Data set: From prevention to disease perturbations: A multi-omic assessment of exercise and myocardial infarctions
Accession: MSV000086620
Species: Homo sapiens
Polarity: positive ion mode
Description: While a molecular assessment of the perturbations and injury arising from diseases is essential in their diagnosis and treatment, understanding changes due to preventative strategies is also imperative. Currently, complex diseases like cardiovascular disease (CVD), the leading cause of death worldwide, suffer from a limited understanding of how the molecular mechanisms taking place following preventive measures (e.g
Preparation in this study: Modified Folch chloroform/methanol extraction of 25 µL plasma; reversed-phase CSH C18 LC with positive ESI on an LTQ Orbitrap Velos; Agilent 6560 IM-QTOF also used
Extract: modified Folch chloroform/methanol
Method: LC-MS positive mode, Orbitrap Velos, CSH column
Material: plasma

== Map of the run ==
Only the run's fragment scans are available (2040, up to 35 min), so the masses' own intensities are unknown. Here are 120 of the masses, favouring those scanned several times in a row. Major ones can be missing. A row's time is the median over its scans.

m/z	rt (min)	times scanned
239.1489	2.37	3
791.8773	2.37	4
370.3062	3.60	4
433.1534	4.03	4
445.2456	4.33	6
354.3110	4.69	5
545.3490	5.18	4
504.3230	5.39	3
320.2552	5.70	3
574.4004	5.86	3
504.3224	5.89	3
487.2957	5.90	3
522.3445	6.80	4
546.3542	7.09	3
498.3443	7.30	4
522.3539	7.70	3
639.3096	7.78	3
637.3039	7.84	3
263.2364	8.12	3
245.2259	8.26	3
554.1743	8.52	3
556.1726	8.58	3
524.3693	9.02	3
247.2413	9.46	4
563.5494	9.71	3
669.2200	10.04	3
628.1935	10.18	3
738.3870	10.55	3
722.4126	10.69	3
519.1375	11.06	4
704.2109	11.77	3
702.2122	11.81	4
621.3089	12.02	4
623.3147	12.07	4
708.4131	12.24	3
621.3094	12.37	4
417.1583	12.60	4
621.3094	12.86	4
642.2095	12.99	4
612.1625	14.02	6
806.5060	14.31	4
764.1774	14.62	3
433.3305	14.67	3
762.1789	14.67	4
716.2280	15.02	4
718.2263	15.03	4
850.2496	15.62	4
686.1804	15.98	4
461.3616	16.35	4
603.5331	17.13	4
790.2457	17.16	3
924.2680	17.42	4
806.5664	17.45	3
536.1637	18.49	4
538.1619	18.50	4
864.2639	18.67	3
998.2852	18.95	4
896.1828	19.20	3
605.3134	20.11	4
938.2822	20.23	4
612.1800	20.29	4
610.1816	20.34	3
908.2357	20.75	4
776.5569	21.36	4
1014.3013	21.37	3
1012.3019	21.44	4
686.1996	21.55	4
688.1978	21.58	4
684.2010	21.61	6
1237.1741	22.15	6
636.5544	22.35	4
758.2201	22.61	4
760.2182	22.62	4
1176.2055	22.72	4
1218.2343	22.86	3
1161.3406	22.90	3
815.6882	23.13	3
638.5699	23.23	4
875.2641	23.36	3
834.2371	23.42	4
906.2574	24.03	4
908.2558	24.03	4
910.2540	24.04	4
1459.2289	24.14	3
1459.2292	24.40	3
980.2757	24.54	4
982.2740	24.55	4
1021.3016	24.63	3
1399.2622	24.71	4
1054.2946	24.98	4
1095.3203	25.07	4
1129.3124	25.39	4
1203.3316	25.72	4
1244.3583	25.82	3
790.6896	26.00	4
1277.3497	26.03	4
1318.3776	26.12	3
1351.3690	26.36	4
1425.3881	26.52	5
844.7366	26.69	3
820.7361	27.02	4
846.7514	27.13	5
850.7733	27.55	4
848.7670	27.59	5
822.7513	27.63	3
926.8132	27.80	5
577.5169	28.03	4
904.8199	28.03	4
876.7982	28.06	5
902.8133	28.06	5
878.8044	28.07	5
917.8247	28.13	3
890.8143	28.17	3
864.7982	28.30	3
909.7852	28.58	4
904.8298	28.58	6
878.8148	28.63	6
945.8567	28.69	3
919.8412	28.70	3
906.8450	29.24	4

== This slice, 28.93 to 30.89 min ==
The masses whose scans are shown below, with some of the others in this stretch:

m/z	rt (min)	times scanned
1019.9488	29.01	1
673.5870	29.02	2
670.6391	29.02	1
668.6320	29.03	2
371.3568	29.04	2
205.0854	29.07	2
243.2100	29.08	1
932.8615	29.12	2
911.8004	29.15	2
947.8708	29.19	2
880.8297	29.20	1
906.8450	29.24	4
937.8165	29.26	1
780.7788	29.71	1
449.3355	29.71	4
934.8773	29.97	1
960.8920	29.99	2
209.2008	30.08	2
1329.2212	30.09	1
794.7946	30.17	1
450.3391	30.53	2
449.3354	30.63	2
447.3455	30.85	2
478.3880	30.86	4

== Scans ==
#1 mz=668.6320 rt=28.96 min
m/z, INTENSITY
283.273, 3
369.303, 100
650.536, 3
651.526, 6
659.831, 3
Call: Composition C45H82NO2+; not identified further. Likely class: Steroids and steroid derivatives. A better scan would help confirm this.
Peaks:
369.303 = C25H39NO+•

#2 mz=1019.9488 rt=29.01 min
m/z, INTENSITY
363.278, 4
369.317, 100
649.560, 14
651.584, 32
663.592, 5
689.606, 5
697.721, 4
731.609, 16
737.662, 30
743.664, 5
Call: Best ion formula, uncertain: C72H123O2+. A better scan would help confirm this.

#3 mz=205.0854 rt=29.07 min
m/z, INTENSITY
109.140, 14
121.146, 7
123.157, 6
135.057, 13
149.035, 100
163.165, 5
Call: Best ion formula, uncertain: C12H13O3+. A better scan would help confirm this. Much of the strong signal is not assigned to this ion.

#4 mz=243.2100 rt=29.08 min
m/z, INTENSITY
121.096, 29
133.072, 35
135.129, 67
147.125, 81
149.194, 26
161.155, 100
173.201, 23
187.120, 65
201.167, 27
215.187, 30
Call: Composition C18H27+; not identified further. A better scan would help confirm this. Much of the strong signal is not assigned to this ion.

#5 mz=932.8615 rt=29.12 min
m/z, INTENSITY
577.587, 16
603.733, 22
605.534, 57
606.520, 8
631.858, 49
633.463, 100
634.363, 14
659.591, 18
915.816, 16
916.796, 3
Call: Composition C59H114NO6+; not identified further.

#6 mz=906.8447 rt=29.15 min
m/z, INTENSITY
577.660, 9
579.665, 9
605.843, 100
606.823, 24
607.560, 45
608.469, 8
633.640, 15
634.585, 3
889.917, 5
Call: Best ion formula, uncertain: C57H112NO6+.

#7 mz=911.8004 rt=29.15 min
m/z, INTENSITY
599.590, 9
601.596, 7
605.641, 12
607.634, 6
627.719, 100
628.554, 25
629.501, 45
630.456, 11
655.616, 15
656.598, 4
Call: Composition C57H108NaO6+; not identified further. A better scan would help confirm this.

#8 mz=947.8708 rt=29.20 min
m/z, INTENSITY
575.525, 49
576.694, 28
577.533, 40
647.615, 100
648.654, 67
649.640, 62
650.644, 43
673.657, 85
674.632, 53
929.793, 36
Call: Best ion formula, uncertain: C59H115N2O6+. A better scan would help confirm this.

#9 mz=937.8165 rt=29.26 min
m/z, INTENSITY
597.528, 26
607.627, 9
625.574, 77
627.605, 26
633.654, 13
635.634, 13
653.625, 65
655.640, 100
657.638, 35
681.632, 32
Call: Likely formula C59H110O6 ([M+Na]+, ion C59H110NaO6+). Likely class: Glycerolipids. A better scan would help confirm this.
Peaks:
625.574 = C39H77O5+
633.654 = C43H85O2+
635.634 = C42H83O3+
653.625 = C45H81O2+
655.640 = C45H83O2+
657.638 = C41H85O5+

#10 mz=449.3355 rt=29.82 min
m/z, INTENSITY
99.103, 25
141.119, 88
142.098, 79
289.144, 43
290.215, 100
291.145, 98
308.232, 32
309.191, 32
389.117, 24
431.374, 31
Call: Best ion formula, uncertain: C26H45N2O4+. A better scan would help confirm this.

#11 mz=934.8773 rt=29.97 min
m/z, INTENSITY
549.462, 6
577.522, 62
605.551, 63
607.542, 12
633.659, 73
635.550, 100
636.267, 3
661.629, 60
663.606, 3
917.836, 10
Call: Composition C59H116NO6+; not identified further.

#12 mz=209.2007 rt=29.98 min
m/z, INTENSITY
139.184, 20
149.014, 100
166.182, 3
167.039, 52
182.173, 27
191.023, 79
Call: Composition C13H25N2+; not identified further. A better scan would help confirm this. Much of the strong signal is not assigned to this ion.

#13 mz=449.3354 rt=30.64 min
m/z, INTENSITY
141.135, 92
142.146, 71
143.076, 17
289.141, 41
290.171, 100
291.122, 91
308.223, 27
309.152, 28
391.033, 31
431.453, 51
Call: Best ion formula, uncertain: C26H45N2O4+. A better scan would help confirm this. Much of the strong signal is not assigned to this ion.

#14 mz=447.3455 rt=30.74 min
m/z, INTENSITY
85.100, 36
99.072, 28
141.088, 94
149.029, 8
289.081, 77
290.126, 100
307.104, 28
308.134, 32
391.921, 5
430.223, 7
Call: Best ion formula, uncertain: C28H47O4+. A better scan would help confirm this. Much of the strong signal is not assigned to this ion.

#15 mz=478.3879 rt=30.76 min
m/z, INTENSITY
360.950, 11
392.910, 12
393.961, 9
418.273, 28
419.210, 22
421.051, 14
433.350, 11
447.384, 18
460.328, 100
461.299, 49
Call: Best ion formula, uncertain: C29H52NO4+. Much of the strong signal is not assigned to this ion.

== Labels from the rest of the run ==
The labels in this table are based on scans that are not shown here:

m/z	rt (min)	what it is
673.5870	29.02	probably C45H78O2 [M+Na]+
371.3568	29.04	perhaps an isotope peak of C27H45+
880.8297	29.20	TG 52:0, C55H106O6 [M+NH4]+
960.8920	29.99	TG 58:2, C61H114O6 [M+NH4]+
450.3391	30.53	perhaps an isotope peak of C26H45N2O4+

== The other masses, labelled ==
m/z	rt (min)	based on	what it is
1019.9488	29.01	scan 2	tentatively C72H123O2+
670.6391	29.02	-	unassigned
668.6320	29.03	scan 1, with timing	probably [M+NH4]+ of the molecule that gives 673.5870 (C45H78O2)
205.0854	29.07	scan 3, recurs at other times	tentatively C12H13O3+ (the spectrum may be mixed) (perhaps background, or a peak's tail)
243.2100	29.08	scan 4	probably C18H27+ (the spectrum may be mixed)
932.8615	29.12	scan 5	probably C59H114NO6+
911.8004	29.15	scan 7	probably C57H108NaO6+
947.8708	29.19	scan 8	tentatively C59H115N2O6+
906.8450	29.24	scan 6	tentatively C57H112NO6+
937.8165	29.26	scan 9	probably C59H110O6 [M+Na]+
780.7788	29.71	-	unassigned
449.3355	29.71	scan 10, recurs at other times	tentatively C26H45N2O4+ (perhaps background, or a peak's tail)
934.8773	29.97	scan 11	probably C59H116NO6+
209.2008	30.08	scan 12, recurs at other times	probably C13H25N2+ (the spectrum may be mixed) (perhaps background, or a peak's tail)
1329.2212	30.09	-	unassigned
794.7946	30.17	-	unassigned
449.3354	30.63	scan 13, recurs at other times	tentatively C26H45N2O4+ (the spectrum may be mixed) (perhaps background, or a peak's tail)
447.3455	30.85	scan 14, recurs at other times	tentatively C28H47O4+ (the spectrum may be mixed) (perhaps background, or a peak's tail)
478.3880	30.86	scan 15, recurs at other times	tentatively C29H52NO4+ (the spectrum may be mixed) (perhaps background, or a peak's tail)

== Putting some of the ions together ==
- At 29.02 min, 2 masses probably come from one molecule, C45H78O2: 673.5870 [M+Na]+ and 668.6320 [M+NH4]+.